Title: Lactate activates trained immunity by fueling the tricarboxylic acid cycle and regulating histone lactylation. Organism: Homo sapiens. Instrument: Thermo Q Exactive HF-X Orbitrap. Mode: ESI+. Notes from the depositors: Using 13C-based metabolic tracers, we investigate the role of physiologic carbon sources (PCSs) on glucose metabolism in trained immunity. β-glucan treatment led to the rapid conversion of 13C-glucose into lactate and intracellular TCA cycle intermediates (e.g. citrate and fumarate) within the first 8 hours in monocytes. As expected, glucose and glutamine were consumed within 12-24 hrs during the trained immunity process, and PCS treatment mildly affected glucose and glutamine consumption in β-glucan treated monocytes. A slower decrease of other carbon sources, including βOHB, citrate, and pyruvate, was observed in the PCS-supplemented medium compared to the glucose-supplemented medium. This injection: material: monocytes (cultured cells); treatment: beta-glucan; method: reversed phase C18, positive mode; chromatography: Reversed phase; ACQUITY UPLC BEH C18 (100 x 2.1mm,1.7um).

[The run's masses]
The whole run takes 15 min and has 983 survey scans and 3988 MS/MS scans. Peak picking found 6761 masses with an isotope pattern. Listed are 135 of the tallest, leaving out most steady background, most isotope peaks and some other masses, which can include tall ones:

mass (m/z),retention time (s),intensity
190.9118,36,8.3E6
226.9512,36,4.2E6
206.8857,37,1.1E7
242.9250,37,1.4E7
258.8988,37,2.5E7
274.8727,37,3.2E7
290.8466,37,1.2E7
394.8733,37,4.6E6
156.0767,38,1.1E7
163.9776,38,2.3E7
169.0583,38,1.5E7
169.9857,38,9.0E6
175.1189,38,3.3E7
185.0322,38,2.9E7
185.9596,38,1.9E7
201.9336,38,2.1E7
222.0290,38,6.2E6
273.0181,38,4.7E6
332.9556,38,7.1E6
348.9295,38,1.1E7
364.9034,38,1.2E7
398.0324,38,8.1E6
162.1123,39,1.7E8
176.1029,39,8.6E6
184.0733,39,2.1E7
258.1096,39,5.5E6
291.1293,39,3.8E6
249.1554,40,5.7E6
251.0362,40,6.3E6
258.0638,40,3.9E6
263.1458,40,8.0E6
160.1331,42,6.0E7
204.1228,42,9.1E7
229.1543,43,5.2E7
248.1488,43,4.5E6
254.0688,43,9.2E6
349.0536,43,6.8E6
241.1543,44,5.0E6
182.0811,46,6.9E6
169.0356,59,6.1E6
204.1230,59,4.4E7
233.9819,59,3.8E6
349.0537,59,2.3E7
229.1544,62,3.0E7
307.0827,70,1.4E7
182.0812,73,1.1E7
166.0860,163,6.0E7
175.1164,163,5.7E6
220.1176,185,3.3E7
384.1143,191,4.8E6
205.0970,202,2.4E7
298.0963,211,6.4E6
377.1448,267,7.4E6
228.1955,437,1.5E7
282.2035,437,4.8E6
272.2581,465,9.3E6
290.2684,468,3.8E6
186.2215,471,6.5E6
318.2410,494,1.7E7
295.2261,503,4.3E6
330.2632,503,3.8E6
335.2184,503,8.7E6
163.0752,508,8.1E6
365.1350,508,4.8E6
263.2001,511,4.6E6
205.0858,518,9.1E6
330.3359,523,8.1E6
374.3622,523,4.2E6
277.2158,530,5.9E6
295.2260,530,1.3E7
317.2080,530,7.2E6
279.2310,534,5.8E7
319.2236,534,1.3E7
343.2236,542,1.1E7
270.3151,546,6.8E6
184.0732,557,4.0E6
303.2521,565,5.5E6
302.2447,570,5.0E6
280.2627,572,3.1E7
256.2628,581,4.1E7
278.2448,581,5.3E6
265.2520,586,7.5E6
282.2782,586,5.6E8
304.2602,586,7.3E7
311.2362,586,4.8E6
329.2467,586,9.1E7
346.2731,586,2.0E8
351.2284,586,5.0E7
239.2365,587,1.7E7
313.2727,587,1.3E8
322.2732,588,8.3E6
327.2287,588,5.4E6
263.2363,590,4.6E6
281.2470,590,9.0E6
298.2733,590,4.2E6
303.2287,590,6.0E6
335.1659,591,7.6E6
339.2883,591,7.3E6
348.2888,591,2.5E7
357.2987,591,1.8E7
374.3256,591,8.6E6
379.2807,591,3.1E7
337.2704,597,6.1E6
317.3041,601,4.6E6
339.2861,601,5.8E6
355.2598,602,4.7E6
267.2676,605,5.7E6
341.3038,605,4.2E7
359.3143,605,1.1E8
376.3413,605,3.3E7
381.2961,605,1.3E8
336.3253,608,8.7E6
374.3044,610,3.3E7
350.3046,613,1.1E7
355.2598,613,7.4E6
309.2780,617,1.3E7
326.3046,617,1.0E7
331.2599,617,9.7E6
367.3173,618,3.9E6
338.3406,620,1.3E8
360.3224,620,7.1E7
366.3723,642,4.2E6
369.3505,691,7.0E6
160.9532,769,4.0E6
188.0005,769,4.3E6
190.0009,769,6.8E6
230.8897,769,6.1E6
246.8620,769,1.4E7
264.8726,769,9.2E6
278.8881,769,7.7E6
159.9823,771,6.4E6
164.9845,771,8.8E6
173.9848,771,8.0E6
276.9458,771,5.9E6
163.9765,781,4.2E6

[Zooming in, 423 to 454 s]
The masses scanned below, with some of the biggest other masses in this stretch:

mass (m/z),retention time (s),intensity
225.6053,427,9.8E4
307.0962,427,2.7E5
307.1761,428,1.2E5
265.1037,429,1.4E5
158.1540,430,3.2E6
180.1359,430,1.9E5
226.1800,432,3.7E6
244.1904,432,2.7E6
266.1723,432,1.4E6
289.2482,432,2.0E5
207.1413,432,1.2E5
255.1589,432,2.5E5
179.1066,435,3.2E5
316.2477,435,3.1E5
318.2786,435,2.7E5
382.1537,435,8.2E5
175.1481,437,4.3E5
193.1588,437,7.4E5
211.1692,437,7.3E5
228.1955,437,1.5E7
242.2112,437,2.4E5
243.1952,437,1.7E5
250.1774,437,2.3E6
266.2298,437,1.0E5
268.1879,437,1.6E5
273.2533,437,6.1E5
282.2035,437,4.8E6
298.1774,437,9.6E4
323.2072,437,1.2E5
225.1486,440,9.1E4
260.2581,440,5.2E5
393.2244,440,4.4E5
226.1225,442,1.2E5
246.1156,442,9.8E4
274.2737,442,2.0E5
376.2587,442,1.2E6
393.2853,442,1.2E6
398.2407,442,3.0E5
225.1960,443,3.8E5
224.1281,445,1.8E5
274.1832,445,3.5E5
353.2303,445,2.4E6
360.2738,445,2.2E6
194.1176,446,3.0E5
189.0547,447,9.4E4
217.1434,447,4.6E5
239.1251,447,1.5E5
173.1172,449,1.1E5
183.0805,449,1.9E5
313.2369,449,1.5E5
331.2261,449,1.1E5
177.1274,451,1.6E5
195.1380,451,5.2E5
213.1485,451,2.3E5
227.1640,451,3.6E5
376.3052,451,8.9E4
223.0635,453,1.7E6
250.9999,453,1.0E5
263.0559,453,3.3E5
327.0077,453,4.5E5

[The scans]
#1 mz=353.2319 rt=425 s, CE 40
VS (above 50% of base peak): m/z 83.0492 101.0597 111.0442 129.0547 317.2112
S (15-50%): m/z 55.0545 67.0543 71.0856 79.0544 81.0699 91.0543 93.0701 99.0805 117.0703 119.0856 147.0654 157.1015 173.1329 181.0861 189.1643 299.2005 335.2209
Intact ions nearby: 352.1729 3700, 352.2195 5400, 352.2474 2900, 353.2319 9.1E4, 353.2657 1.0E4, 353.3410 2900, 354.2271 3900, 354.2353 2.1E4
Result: Composition C20H33O5+; not identified further. (p = 1.00).
Annotated peaks:
- 335.2209: C20H31O4+ loss of H2O
- 317.2112: C20H29O3+ loss of 2 H2O
- 299.2005: C20H27O2+ loss of 3 H2O
- 189.1643: C14H21+ loss of C6H12O5
- 181.0861: C10H13O3+ loss of C10H20O2
- 173.1329: C13H17+ loss of C7H16O5
- 157.1015: C12H13+
- 147.0654: C6H11O4+
- 129.0547: C6H9O3+
- 119.0856: C9H11+
- 117.0703: C9H9+
- 111.0442: C6H7O2+
- 101.0597: C5H9O2+
- 99.0805: C6H11O+
- 93.0701: C7H9+
- 91.0543: C7H7+
- 83.0492: C5H7O+
- 81.0699: C6H9+
- 79.0544: C6H7+
- 71.0856: C5H11+
- 67.0543: C5H7+
- 55.0545: C4H7+

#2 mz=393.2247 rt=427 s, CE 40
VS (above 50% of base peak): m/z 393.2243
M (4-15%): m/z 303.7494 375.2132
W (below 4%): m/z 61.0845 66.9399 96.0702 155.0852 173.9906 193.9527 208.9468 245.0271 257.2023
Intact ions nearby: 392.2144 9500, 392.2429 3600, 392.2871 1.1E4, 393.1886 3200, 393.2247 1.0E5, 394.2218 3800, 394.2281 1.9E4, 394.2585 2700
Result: Tentative composition C20H34NaO6+.

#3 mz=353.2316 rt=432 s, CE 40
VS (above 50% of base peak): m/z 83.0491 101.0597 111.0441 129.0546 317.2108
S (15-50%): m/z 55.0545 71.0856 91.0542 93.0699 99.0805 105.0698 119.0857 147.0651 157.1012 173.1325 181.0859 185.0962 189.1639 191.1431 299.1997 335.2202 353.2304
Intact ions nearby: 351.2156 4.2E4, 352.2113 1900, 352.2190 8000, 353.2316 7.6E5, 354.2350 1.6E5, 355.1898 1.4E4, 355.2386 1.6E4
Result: Composition C20H33O5+; not identified further. (p = 1.00).
Annotated peaks:
- 353.2304: C20H33O5+ (precursor)
- 335.2202: C20H31O4+ loss of H2O
- 317.2108: C20H29O3+ loss of 2 H2O
- 299.1997: C20H27O2+ loss of 3 H2O
- 191.1431: C13H19O+ loss of C7H14O4
- 189.1639: C14H21+ loss of C6H12O5
- 185.0962: C13H13O+
- 181.0859: C10H13O3+ loss of C10H20O2
- 173.1325: C13H17+ loss of C7H16O5
- 157.1012: C12H13+
- 147.0651: C6H11O4+
- 129.0546: C6H9O3+
- 119.0857: C9H11+
- 111.0441: C6H7O2+
- 105.0698: C8H9+
- 101.0597: C5H9O2+
- 99.0805: C6H11O+
- 93.0699: C7H9+
- 91.0542: C7H7+
- 83.0491: C5H7O+
- 71.0856: C5H11+
- 55.0545: C4H7+

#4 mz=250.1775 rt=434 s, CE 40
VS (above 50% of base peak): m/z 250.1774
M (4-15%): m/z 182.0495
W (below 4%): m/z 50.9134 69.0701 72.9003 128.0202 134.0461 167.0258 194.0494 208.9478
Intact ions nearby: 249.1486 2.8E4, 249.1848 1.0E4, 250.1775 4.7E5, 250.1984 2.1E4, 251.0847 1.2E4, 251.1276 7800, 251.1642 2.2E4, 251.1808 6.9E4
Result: Composition C13H25NNaO2+; not identified further. This ion alone may not settle the call.

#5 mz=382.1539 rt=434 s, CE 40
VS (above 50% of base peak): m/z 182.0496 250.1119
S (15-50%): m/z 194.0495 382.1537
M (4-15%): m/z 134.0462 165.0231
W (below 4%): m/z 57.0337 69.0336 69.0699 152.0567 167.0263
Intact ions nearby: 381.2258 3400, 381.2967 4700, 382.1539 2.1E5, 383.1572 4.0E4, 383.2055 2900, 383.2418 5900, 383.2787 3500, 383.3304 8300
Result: Likely CSc1nc(NCC=C(C)C)c2ncn(C3OC(CO)C(O)C3O)c2n1 (C16H23N5O4S, [M+H]+). (p = 0.78). Class: Purine nucleosides.
Candidates for C16H23N5O4S [M+H]+, with the chance of each:
- CSc1nc(NCC=C(C)C)c2ncn(C3OC(CO)C(O)C3O)c2n1 0.78
- other 0.22
Annotated peaks:
- 382.1537: C16H24N5O4S+ (precursor)
- 250.1119: C11H16N5S+ from *n1cnc2c(NCC=C(C)C)nc(SC)nc21
- 194.0495: C7H8N5S+ loss of C9H16O4
- 182.0496: C6H8N5S+
- 165.0231: C6H5N4S+
- 134.0462: C5H4N5+

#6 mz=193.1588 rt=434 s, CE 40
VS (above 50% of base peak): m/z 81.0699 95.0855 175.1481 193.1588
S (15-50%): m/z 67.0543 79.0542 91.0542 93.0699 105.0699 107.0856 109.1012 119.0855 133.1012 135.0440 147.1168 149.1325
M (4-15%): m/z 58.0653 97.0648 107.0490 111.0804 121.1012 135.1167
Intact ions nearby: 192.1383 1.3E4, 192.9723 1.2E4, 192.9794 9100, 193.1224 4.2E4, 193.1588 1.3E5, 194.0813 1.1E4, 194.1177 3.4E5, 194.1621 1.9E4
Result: Composition C13H21O+; not identified further. (p = 1.00).
Annotated peaks:
- 193.1588: C13H21O+ (precursor)
- 175.1481: C13H19+ loss of H2O
- 149.1325: C11H17+ loss of C2H4O
- 147.1168: C11H15+ loss of C2H6O
- 135.1167: C10H15+ loss of C3H6O
- 133.1012: C10H13+ loss of C3H8O
- 121.1012: C9H13+ loss of C4H8O
- 119.0855: C9H11+ loss of C4H10O
- 111.0804: C7H11O+ loss of C6H10
- 109.1012: C8H13+ loss of C5H8O
- 107.0856: C8H11+ loss of C5H10O
- 107.0490: C7H7O+ loss of C6H14
- 105.0699: C8H9+ loss of C5H12O
- 97.0648: C6H9O+ loss of C7H12
- 95.0855: C7H11+ loss of C6H10O
- 93.0699: C7H9+ loss of C6H12O
- 91.0542: C7H7+ loss of C6H14O
- 81.0699: C6H9+ loss of C7H12O
- 79.0542: C6H7+ loss of C7H14O
- 67.0543: C5H7+ loss of C8H14O

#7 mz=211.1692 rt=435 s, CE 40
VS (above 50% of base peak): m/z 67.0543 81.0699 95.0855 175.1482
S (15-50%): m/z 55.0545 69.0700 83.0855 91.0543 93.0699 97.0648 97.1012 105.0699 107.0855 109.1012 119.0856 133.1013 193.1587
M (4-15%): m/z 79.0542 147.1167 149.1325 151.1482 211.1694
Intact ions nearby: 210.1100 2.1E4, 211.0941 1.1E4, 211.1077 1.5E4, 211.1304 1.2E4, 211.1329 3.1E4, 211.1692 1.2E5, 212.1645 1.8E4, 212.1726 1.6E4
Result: Composition C13H23O2+; not identified further. (p = 1.00).
Annotated peaks:
- 211.1694: C13H23O2+ (precursor)
- 193.1587: C13H21O+ loss of H2O
- 175.1482: C13H19+ loss of 2 H2O
- 151.1482: C11H19+ loss of C2H4O2
- 149.1325: C11H17+ loss of C2H6O2
- 147.1167: C11H15+
- 133.1013: C10H13+
- 109.1012: C8H13+ loss of C5H10O2
- 107.0855: C8H11+ loss of C5H12O2
- 105.0699: C8H9+
- 97.1012: C7H13+ loss of C6H10O2
- 97.0648: C6H9O+ loss of C7H14O
- 95.0855: C7H11+ loss of C6H12O2
- 93.0699: C7H9+ loss of C6H14O2
- 91.0543: C7H7+
- 83.0855: C6H11+ loss of C7H12O2
- 81.0699: C6H9+ loss of C7H14O2
- 79.0542: C6H7+ loss of C7H16O2
- 69.0700: C5H9+ loss of C8H14O2
- 67.0543: C5H7+ loss of C8H16O2
- 55.0545: C4H7+ loss of C9H16O2

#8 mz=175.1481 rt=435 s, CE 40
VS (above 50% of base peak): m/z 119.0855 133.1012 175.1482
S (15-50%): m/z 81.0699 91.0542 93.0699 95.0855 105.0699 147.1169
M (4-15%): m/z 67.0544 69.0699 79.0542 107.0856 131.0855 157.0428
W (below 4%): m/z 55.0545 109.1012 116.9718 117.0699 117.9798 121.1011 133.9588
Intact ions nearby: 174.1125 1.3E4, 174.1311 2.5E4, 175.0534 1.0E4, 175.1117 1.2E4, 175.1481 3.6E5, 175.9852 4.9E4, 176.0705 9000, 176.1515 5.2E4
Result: Elutes with scan 7, and the two masses fit one molecule, C13H22O2, as [M+H]+ there and [M+H-2H2O]+ here. So this ion is probably C13H19+.
Annotated peaks:
- 175.1482: C13H19+ (precursor)
- 147.1169: C11H15+ loss of C2H4
- 133.1012: C10H13+ loss of C3H6
- 131.0855: C10H11+ loss of C3H8
- 121.1011: C9H13+ loss of C4H6
- 119.0855: C9H11+ loss of C4H8
- 117.0699: C9H9+ loss of C4H10
- 109.1012: C8H13+ loss of C5H6
- 107.0856: C8H11+ loss of C5H8
- 105.0699: C8H9+ loss of C5H10
- 95.0855: C7H11+ loss of C6H8
- 93.0699: C7H9+ loss of C6H10
- 91.0542: C7H7+ loss of C6H12
- 81.0699: C6H9+ loss of C7H10
- 79.0542: C6H7+ loss of C7H12
- 69.0699: C5H9+ loss of C8H10
- 67.0544: C5H7+ loss of C8H12
- 55.0545: C4H7+ loss of C9H12

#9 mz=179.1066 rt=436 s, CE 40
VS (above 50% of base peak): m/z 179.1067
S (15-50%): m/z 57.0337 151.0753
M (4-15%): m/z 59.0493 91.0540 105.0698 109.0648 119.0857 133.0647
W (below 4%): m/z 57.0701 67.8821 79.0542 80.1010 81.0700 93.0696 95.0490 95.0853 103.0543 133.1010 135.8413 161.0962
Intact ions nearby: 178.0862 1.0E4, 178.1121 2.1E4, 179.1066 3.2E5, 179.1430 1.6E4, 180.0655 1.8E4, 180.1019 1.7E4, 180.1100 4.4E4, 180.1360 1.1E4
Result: Composition C11H15O2+; not identified further. (p = 1.00).
Annotated peaks:
- 179.1067: C11H15O2+ (precursor)
- 161.0962: C11H13O+ loss of H2O
- 151.0753: C9H11O2+ loss of C2H4
- 133.1010: C10H13+ loss of CH2O2
- 133.0647: C9H9O+ loss of C2H6O
- 119.0857: C9H11+ loss of C2H4O2
- 109.0648: C7H9O+ loss of C4H6O
- 105.0698: C8H9+ loss of C3H6O2
- 103.0543: C8H7+ loss of C3H8O2
- 95.0853: C7H11+ loss of C4H4O2
- 95.0490: C6H7O+ loss of C5H8O
- 93.0696: C7H9+ loss of C4H6O2
- 91.0540: C7H7+ loss of C4H8O2
- 81.0700: C6H9+ loss of C5H6O2
- 79.0542: C6H7+ loss of C5H8O2
- 59.0493: C3H7O+ loss of C8H8O
- 57.0701: C4H9+ loss of C7H6O2
- 57.0337: C3H5O+ loss of C8H10O

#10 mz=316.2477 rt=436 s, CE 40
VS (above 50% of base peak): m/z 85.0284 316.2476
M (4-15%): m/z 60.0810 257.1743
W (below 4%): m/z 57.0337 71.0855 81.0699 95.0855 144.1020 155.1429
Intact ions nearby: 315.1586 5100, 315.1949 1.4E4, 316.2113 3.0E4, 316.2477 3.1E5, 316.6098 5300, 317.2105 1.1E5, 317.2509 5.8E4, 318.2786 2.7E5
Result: Lipid CAR 10:0 (C17H33NO4, [M+H]+), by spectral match. The spectrum gives chain length, not branching or attachment site.
Annotated peaks:
- 316.2476: C17H34NO4+ (precursor)
- 257.1743: C14H25O4+ loss of C3H9N
- 155.1429: C10H19O+ loss of C7H15NO3
- 144.1020: C7H14NO2+ loss of C10H20O2
- 95.0855: C7H11+
- 85.0284: C4H5O2+
- 81.0699: C6H9+
- 71.0855: C5H11+
- 60.0810: C3H10N+
- 57.0337: C3H5O+

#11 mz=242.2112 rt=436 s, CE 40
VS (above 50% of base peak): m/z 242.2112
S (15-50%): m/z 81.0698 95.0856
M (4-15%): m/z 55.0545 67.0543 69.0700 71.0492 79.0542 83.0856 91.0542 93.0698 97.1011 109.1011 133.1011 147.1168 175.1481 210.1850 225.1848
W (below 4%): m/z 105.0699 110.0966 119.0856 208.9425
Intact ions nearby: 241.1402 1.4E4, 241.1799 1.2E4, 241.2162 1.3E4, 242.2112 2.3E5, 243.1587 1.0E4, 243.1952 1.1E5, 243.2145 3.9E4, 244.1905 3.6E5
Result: Likely formula C14H27NO2 ([M+H]+, ion C14H28NO2+). (p = 0.89).
Annotated peaks:
- 242.2112: C14H28NO2+ (precursor)
- 225.1848: C14H25O2+ loss of NH3
- 210.1850: C13H24NO+ loss of CH4O
- 175.1481: C13H19+
- 147.1168: C11H15+
- 133.1011: C10H13+
- 119.0856: C9H11+
- 110.0966: C7H12N+ loss of C7H16O2
- 109.1011: C8H13+ loss of C6H15NO2
- 105.0699: C8H9+
- 97.1011: C7H13+ loss of C7H15NO2
- 95.0856: C7H11+ loss of C7H17NO2
- 93.0698: C7H9+
- 91.0542: C7H7+
- 83.0856: C6H11+ loss of C8H17NO2
- 81.0698: C6H9+ loss of C8H19NO2
- 79.0542: C6H7+
- 71.0492: C4H7O+ loss of C10H21NO
- 69.0700: C5H9+ loss of C9H19NO2
- 67.0543: C5H7+ loss of C9H21NO2
- 55.0545: C4H7+ loss of C10H21NO2

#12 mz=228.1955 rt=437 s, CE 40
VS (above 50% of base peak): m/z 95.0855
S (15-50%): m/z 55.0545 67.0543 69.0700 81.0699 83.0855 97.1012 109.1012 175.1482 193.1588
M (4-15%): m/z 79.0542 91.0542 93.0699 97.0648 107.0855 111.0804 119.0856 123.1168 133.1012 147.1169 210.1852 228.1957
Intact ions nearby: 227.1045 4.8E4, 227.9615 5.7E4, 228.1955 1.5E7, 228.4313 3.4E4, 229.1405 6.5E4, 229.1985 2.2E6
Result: Comes out with scan 7, and together they fit one molecule, C13H22O2, as [M+H]+ there and [M+NH4]+ here. So this ion is probably C13H26NO2+.
Annotated peaks:
- 228.1957: C13H26NO2+ (precursor)
- 210.1852: C13H24NO+ loss of H2O
- 193.1588: C13H21O+ loss of H2O + NH3
- 175.1482: C13H19+ loss of 2 H2O + NH3
- 147.1169: C11H15+
- 133.1012: C10H13+
- 123.1168: C9H15+ loss of C4H11NO2
- 119.0856: C9H11+
- 111.0804: C7H11O+ loss of C6H15NO
- 109.1012: C8H13+ loss of C5H13NO2
- 107.0855: C8H11+
- 97.1012: C7H13+ loss of C6H13NO2
- 97.0648: C6H9O+ loss of C7H17NO
- 95.0855: C7H11+ loss of C6H15NO2
- 93.0699: C7H9+
- 91.0542: C7H7+
- 83.0855: C6H11+ loss of C7H15NO2
- 81.0699: C6H9+ loss of C7H17NO2
- 79.0542: C6H7+
- 69.0700: C5H9+ loss of C8H17NO2
- 67.0543: C5H7+ loss of C8H19NO2
- 55.0545: C4H7+ loss of C9H19NO2

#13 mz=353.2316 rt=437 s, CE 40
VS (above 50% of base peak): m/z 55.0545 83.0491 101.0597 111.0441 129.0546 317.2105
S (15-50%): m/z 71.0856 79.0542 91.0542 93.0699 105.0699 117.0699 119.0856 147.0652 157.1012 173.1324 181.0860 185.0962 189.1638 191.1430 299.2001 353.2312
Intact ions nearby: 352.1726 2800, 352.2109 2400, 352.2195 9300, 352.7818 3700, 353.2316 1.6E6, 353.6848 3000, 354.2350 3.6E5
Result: Composition C20H33O5+; not identified further. (p = 1.00).
Annotated peaks:
- 353.2312: C20H33O5+ (precursor)
- 317.2105: C20H29O3+ loss of 2 H2O
- 299.2001: C20H27O2+ loss of 3 H2O
- 191.1430: C13H19O+ loss of C7H14O4
- 189.1638: C14H21+ loss of C6H12O5
- 185.0962: C13H13O+
- 181.0860: C10H13O3+ loss of C10H20O2
- 173.1324: C13H17+ loss of C7H16O5
- 157.1012: C12H13+
- 147.0652: C6H11O4+
- 129.0546: C6H9O3+
- 119.0856: C9H11+
- 117.0699: C9H9+
- 111.0441: C6H7O2+
- 105.0699: C8H9+
- 101.0597: C5H9O2+
- 93.0699: C7H9+
- 91.0542: C7H7+
- 83.0491: C5H7O+
- 79.0542: C6H7+
- 71.0856: C5H11+
- 55.0545: C4H7+

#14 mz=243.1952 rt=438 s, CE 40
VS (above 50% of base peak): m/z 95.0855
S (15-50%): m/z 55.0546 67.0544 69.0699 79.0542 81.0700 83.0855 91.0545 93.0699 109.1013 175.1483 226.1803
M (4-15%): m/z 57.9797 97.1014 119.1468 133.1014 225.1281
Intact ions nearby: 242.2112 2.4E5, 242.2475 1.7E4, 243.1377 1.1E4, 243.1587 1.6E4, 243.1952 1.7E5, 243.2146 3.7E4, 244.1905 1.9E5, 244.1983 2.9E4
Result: Likely formula C14H26O3 ([M+H]+, ion C14H27O3+). (p = 0.90).
Annotated peaks:
- 175.1483: C13H19+
- 133.1014: C10H13+
- 109.1013: C8H13+ loss of C6H14O3
- 97.1014: C7H13+ loss of C7H14O3
- 95.0855: C7H11+ loss of C7H16O3
- 93.0699: C7H9+
- 91.0545: C7H7+
- 83.0855: C6H11+ loss of C8H16O3
- 81.0700: C6H9+ loss of C8H18O3
- 79.0542: C6H7+
- 69.0699: C5H9+ loss of C9H18O3
- 67.0544: C5H7+ loss of C9H20O3
- 55.0546: C4H7+ loss of C10H20O3

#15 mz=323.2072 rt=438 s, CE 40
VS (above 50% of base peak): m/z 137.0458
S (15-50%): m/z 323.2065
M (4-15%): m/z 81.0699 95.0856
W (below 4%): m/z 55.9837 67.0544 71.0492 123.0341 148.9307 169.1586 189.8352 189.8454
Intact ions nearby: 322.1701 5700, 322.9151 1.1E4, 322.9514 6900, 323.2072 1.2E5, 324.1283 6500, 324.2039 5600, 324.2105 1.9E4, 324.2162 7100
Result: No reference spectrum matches. Candidate ion formulas, none certain: C16H27N4O3+ 0.78. Top candidate: [M+H]+ of C16H26N4O3. If C16H27N4O3+: fragments: 137.0458 C5H5N4O+, 95.0856 C7H11+, 81.0699 C6H9+.

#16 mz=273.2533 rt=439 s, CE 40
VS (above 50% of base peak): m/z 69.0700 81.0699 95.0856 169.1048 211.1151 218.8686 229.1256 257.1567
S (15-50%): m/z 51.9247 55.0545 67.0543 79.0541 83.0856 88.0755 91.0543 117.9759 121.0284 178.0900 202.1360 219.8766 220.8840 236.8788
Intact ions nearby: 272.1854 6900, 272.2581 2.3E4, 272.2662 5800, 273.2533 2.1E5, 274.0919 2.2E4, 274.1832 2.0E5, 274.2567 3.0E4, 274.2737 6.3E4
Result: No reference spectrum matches. Formula: undetermined. By mass alone: 88.0755 C4H10NO+, 83.0856 C6H11+, 69.0700 C5H9+, 67.0543 C5H7+, 55.0545 C4H7+.

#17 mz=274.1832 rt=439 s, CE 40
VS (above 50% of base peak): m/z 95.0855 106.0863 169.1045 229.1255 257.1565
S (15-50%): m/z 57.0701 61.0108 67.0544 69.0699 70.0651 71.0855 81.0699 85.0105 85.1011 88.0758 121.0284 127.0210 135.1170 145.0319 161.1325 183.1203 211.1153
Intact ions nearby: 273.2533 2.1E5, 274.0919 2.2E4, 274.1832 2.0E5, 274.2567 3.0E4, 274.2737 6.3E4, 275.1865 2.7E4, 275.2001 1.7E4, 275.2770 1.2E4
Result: Composition C14H28NO2S+; not identified further. (p = 0.93).
Annotated peaks:
- 257.1565: C14H25O2S+ loss of NH3
- 229.1255: C12H21O2S+ loss of C2H7N
- 211.1153: C12H19OS+
- 183.1203: C11H19S+ loss of C3H9NO2
- 169.1045: C10H17S+ loss of C4H11NO2
- 161.1325: C12H17+
- 145.0319: C6H9O2S+ loss of C8H19N
- 135.1170: C10H15+
- 127.0210: C6H7OS+
- 106.0863: C4H12NO2+ loss of C10H16S
- 95.0855: C7H11+ loss of C7H17NO2S
- 88.0758: C4H10NO+ loss of C10H18OS
- 85.1011: C6H13+ loss of C8H15NO2S
- 85.0105: C4H5S+ loss of C10H23NO2
- 81.0699: C6H9+ loss of C8H19NO2S
- 71.0855: C5H11+
- 70.0651: C4H8N+
- 69.0699: C5H9+
- 67.0544: C5H7+
- 61.0108: C2H5S+
- 57.0701: C4H9+

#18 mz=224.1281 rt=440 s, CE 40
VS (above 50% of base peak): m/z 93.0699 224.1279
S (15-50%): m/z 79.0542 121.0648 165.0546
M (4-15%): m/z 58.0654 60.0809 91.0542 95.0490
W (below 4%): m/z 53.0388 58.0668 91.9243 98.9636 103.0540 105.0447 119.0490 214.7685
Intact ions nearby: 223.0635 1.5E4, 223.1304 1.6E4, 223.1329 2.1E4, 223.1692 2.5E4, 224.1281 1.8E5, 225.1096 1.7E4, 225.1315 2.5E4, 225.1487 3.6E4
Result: Composition C12H18NO3+; not identified further. (p = 1.00).
Candidates for C12H18NO3 [M]+, with the chance of each:
- tyrosine betaine, C[N+](C)(C)C(Cc1ccc(O)cc1)C(=O)O 0.10
- C[N+](C)(C)CC(OC(=O)O)c1ccccc1 (in silico) 0.05
- other 0.85
Annotated peaks:
- 224.1279: C12H18NO3+ (precursor)
- 165.0546: C9H9O3+ loss of C3H9N
- 121.0648: C8H9O+ loss of C4H9NO2
- 119.0490: C8H7O+ loss of C4H11NO2
- 103.0540: C8H7+ loss of C4H11NO3
- 95.0490: C6H7O+ loss of C6H11NO2
- 93.0699: C7H9+ loss of C5H9NO3
- 91.0542: C7H7+ loss of C5H11NO3
- 79.0542: C6H7+ loss of C6H11NO3
- 60.0809: C3H10N+ loss of C9H8O3
- 58.0654: C3H8N+ loss of C9H10O3
- 53.0388: C4H5+ loss of C8H13NO3

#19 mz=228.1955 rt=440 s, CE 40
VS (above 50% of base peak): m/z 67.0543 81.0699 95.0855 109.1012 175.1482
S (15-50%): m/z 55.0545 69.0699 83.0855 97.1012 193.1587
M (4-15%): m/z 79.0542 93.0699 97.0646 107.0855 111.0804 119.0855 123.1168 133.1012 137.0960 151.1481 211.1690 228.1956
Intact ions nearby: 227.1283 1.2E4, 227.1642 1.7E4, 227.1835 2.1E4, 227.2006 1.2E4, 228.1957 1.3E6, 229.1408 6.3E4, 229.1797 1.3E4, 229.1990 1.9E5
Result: Elutes with scan 7, and the two masses fit one molecule, C13H22O2, as [M+H]+ there and [M+NH4]+ here. The ion is then C13H26NO2+.
Annotated peaks:
- 228.1956: C13H26NO2+ (precursor)
- 211.1690: C13H23O2+ loss of NH3
- 193.1587: C13H21O+ loss of H2O + NH3
- 175.1482: C13H19+ loss of 2 H2O + NH3
- 151.1481: C11H19+ loss of C2H7NO2
- 133.1012: C10H13+
- 123.1168: C9H15+ loss of C4H11NO2
- 119.0855: C9H11+
- 111.0804: C7H11O+ loss of C6H15NO
- 109.1012: C8H13+ loss of C5H13NO2
- 107.0855: C8H11+
- 97.1012: C7H13+ loss of C6H13NO2
- 97.0646: C6H9O+ loss of C7H17NO
- 95.0855: C7H11+ loss of C6H15NO2
- 93.0699: C7H9+
- 83.0855: C6H11+ loss of C7H15NO2
- 81.0699: C6H9+ loss of C7H17NO2
- 79.0542: C6H7+
- 69.0699: C5H9+ loss of C8H17NO2
- 67.0543: C5H7+ loss of C8H19NO2
- 55.0545: C4H7+ loss of C9H19NO2

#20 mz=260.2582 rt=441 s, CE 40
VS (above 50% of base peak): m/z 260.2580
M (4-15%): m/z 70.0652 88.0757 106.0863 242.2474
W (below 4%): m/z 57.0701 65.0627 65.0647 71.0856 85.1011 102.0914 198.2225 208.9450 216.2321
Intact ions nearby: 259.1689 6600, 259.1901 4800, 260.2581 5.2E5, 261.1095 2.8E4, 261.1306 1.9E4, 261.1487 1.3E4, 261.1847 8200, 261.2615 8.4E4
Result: Composition C15H34NO2+; not identified further. (p = 1.00). Class: Fatty Acyls.
Annotated peaks:
- 260.2580: C15H34NO2+ (precursor)
- 242.2474: C15H32NO+ loss of H2O
- 216.2321: C13H30NO+ loss of C2H4O
- 198.2225: C13H28N+ loss of C2H6O2
- 85.1011: C6H13+ loss of C9H21NO2
- 71.0856: C5H11+ loss of C10H23NO2
- 57.0701: C4H9+

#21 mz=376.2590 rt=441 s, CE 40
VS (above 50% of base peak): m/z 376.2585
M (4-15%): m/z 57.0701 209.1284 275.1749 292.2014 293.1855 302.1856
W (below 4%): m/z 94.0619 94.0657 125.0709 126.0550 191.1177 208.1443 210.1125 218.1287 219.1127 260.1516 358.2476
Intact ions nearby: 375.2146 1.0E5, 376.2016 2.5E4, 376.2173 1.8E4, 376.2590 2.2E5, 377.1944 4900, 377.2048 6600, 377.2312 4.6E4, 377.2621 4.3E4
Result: Composition C21H34N3O3+; not identified further. (p = 0.97). Class: Benzene and substituted derivatives.
Annotated peaks:
- 376.2585: C21H34N3O3+ (precursor)
- 358.2476: C21H32N3O2+ loss of H2O
- 302.1856: C17H24N3O2+ loss of C4H10O
- 293.1855: C16H25N2O3+ loss of C5H9N
- 292.2014: C16H26N3O2+ loss of C5H8O
- 275.1749: C16H23N2O2+ loss of C5H11NO
- 219.1127: C12H15N2O2+ loss of C9H19NO
- 218.1287: C12H16N3O+ loss of C9H18O2
- 210.1125: C11H16NO3+ loss of C10H18N2
- 209.1284: C11H17N2O2+ loss of C10H17NO
- 208.1443: C11H18N3O+ loss of C10H16O2
- 191.1177: C11H15N2O+ loss of C10H19NO2
- 126.0550: C6H8NO2+
- 125.0709: C6H9N2O+
- 94.0657: C6H8N+
- 57.0701: C4H9+

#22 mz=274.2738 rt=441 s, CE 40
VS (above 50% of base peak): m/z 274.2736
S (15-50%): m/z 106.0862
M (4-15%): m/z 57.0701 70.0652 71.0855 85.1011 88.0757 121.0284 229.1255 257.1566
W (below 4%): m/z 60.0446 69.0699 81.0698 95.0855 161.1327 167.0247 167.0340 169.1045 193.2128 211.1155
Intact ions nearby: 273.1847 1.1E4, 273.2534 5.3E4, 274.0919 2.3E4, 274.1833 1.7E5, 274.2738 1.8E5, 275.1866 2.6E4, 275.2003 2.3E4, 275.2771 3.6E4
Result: C16H35NO2, [M+H]+: Lauryldiethanolamine or an isomer (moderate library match). C(CC)CCCCCCCCCN(CCO)CCO Branching and double-bond position are not determined by this spectrum.
Annotated peaks:
- 274.2736: C16H36NO2+ (precursor)
- 106.0862: C4H12NO2+ loss of C12H24
- 88.0757: C4H10NO+ loss of C12H26O
- 85.1011: C6H13+ loss of C10H23NO2
- 71.0855: C5H11+
- 70.0652: C4H8N+
- 69.0699: C5H9+
- 60.0446: C2H6NO+
- 57.0701: C4H9+

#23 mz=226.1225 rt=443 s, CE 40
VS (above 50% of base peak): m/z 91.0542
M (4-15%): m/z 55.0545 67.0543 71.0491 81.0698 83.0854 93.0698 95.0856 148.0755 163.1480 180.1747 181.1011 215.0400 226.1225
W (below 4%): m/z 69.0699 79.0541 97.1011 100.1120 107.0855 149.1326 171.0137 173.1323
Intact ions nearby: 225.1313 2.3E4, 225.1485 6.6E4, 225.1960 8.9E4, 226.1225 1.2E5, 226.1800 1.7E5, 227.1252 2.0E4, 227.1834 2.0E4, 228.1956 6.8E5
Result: Tentative composition C15H16NO+. This spectrum alone may not be enough to confirm it. (p = 0.84) The spectrum may be mixed.
Annotated peaks:
- 226.1225: C15H16NO+ (precursor)
- 181.1011: C14H13+ loss of CH3NO
- 148.0755: C9H10NO+ loss of C6H6
- 95.0856: C7H11+ loss of C8H5NO
- 93.0698: C7H9+ loss of C8H7NO
- 91.0542: C7H7+ loss of C8H9NO
- 83.0854: C6H11+ loss of C9H5NO
- 81.0698: C6H9+ loss of C9H7NO
- 71.0491: C4H7O+ loss of C11H9N
- 67.0543: C5H7+ loss of C10H9NO
- 55.0545: C4H7+ loss of C11H9NO

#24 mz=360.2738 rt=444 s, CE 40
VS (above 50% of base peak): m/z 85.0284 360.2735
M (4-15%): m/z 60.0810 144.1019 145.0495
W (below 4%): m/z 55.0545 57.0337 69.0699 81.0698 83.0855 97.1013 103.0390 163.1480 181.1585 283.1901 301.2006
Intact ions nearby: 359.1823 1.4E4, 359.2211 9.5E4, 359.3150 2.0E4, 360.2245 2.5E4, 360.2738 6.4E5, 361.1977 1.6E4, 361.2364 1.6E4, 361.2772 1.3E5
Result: CAR 12:0;O, C19H37NO5, [M+H]+; acylcarnitine by its class-specific fragments. Only the carbons, unsaturation and extra oxygens of the chain are known.
Annotated peaks:
- 360.2735: C19H38NO5+ (precursor)
- 145.0495: C6H9O4+
- 144.1019: C7H14NO2+
- 85.0284: C4H5O2+
- 60.0810: C3H10N+

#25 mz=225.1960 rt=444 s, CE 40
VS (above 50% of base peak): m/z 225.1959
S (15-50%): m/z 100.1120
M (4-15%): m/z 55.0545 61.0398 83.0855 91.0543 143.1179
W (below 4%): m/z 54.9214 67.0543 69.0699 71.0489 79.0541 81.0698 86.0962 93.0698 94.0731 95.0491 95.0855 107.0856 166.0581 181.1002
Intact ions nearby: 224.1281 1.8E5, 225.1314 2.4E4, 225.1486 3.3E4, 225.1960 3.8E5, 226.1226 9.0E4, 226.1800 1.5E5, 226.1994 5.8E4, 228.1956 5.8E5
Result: Formula C13H24N2O, ion [M+H]+. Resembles Dicyclohexylurea (O=C(NC1CCCCC1)NC1CCCCC1) but not peak for peak; possibly an isomer.
Annotated peaks:
- 225.1959: C13H25N2O+ (precursor)
- 143.1179: C7H15N2O+ loss of C6H10
- 100.1120: C6H14N+ loss of C7H11NO
- 83.0855: C6H11+ loss of C7H14N2O
- 55.0545: C4H7+ loss of C9H18N2O

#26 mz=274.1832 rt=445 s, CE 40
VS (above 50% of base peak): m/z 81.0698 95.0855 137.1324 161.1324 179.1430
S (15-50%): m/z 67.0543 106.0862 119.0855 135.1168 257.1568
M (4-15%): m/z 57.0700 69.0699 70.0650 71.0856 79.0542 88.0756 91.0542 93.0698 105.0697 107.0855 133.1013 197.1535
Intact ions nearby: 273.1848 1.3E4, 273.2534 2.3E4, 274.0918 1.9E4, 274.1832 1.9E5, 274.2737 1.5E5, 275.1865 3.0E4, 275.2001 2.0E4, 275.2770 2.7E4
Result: Composition C14H28NO2S+; not identified further. (p = 0.96).
Annotated peaks:
- 257.1568: C14H25O2S+ loss of NH3
- 197.1535: C12H21O2+ loss of C2H7NS
- 179.1430: C12H19O+
- 161.1324: C12H17+
- 137.1324: C10H17+ loss of C4H11NO2S
- 135.1168: C10H15+
- 133.1013: C10H13+
- 119.0855: C9H11+
- 107.0855: C8H11+
- 106.0862: C4H12NO2+ loss of C10H16S
- 105.0697: C8H9+
- 95.0855: C7H11+ loss of C7H17NO2S
- 93.0698: C7H9+
- 91.0542: C7H7+
- 88.0756: C4H10NO+ loss of C10H18OS
- 81.0698: C6H9+ loss of C8H19NO2S
- 79.0542: C6H7+
- 71.0856: C5H11+
- 70.0650: C4H8N+
- 69.0699: C5H9+
- 67.0543: C5H7+
- 57.0700: C4H9+

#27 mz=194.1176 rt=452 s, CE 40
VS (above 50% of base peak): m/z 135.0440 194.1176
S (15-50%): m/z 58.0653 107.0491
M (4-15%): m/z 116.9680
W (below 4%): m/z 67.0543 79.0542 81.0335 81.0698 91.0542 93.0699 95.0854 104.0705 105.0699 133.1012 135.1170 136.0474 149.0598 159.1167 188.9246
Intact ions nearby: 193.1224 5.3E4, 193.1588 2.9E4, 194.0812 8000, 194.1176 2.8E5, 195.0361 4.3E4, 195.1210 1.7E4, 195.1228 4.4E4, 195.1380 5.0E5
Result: [M]+ of C11H16NO2; best candidate, uncertain: (4-carboxyphenyl)methyl-trimethylazanium, C[N+](C)(C)Cc1ccc(C(=O)O)cc1. (p = 0.56).
Candidates for C11H16NO2 [M]+, with the chance of each:
- (4-carboxyphenyl)methyl-trimethylazanium, C[N+](C)(C)Cc1ccc(C(=O)O)cc1 0.56
- (3-carboxyphenyl)methyl-trimethylazanium, C[N+](C)(C)Cc1cccc(C(=O)O)c1 0.06
- other 0.38
Annotated peaks:
- 194.1176: C11H16NO2+ (precursor)
- 135.0440: C8H7O2+ loss of C3H9N
- 107.0491: C7H7O+ loss of C4H9NO
- 58.0653: C3H8N+ loss of C8H8O2

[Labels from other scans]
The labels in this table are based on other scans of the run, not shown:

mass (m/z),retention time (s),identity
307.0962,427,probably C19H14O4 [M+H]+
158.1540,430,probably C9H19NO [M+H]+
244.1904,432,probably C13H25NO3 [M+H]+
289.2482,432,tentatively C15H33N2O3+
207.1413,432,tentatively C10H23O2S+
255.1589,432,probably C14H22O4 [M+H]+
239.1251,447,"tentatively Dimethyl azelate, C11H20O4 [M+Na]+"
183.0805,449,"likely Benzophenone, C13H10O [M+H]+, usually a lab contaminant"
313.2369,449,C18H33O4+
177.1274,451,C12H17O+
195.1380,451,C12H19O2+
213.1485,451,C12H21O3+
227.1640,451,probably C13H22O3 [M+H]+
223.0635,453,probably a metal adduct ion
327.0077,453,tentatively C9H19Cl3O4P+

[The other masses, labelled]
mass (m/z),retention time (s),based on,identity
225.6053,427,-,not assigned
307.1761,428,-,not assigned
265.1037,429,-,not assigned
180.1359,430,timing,probably [M+Na]+ of the molecule that gives 158.1540 (C9H19NO)
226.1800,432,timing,probably [M+H-H2O]+ of the molecule that gives 244.1904 (C13H25NO3)
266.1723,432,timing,probably [M+Na]+ of the molecule that gives 244.1904 (C13H25NO3)
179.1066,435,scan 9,C11H15O2+
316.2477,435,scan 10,"putatively CAR 10:0, C17H33NO4 [M+H]+"
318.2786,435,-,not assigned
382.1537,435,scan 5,"likely CSc1nc(NCC=C(C)C)c2ncn(C3OC(CO)C(O)C3O)c2n1, C16H23N5O4S [M+H]+"
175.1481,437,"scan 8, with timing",probably [M+H-2H2O]+ of the molecule that gives 228.1955 (C13H22O2)
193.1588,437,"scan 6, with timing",probably [M+H-H2O]+ of the molecule that gives 228.1955 (C13H22O2)
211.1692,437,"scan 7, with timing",probably [M+H]+ of the molecule that gives 228.1955 (C13H22O2)
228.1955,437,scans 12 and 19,"C13H26NO2+, which with 211.1692, 193.1588 and 175.1481 fits [M+NH4]+ of C13H22O2"
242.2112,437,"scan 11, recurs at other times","probably C14H27NO2 [M+H]+ (perhaps background, or a peak's tail)"
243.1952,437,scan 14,probably C14H26O3 [M+H]+
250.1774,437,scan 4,probably C13H25NNaO2+
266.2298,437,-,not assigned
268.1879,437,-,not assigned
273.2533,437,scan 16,not assigned
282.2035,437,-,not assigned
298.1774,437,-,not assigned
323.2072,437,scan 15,not assigned
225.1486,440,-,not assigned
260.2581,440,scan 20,C15H34NO2+
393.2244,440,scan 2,tentatively C20H34NaO6+
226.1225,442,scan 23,tentatively C15H16NO+ (the spectrum may be mixed)
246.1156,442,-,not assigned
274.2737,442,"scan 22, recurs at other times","tentatively Lauryldiethanolamine or an isomer, C16H35NO2 [M+H]+, usually a lab contaminant (perhaps background, or a peak's tail)"
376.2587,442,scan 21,"C21H34N3O3+, which with 398.2407 and 393.2853 fits [M+H]+ of C21H33N3O3"
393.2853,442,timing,probably [M+NH4]+ of the molecule that gives 376.2587 (C21H33N3O3)
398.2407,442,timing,probably [M+Na]+ of the molecule that gives 376.2587 (C21H33N3O3)
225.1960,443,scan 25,"tentatively Dicyclohexylurea or an isomer, C13H24N2O [M+H]+, usually a lab contaminant"
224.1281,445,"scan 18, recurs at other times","C12H18NO3+ (perhaps background, or a peak's tail)"
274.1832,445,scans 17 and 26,C14H28NO2S+
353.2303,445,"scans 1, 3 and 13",C20H33O5+
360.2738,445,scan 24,"CAR 12:0;O, C19H37NO5 [M+H]+"
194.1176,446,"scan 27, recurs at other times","tentatively (4-carboxyphenyl)methyl-trimethylazanium, C11H16NO2 [M]+, usually a lab contaminant (perhaps background, or a peak's tail)"
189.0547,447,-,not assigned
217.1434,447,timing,probably [M+H]+ of the molecule that gives 239.1251 (tentatively Dimethyl azelate)
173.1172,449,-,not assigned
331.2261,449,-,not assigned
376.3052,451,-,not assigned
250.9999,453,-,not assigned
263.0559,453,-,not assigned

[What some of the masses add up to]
- At 430 s, 2 masses probably come from one molecule, C9H19NO: 158.1540 [M+H]+ and 180.1359 [M+Na]+.
- At 432 s, 3 masses probably come from one molecule, C13H25NO3: 244.1904 [M+H]+, 266.1723 [M+Na]+ and 226.1800 [M+H-H2O]+.
- At 437 s, 4 masses probably come from one molecule, C13H22O2: 228.1955 [M+NH4]+, 211.1692 [M+H]+, 193.1588 [M+H-H2O]+ and 175.1481 [M+H-2H2O]+.
- At 442 s, 3 masses probably come from one molecule, C21H33N3O3: 376.2587 [M+H]+, 398.2407 [M+Na]+ and 393.2853 [M+NH4]+.
- At 447 s, 2 masses probably come from one molecule, tentatively Dimethyl azelate (C11H20O4): 239.1251 [M+Na]+ and 217.1434 [M+H]+.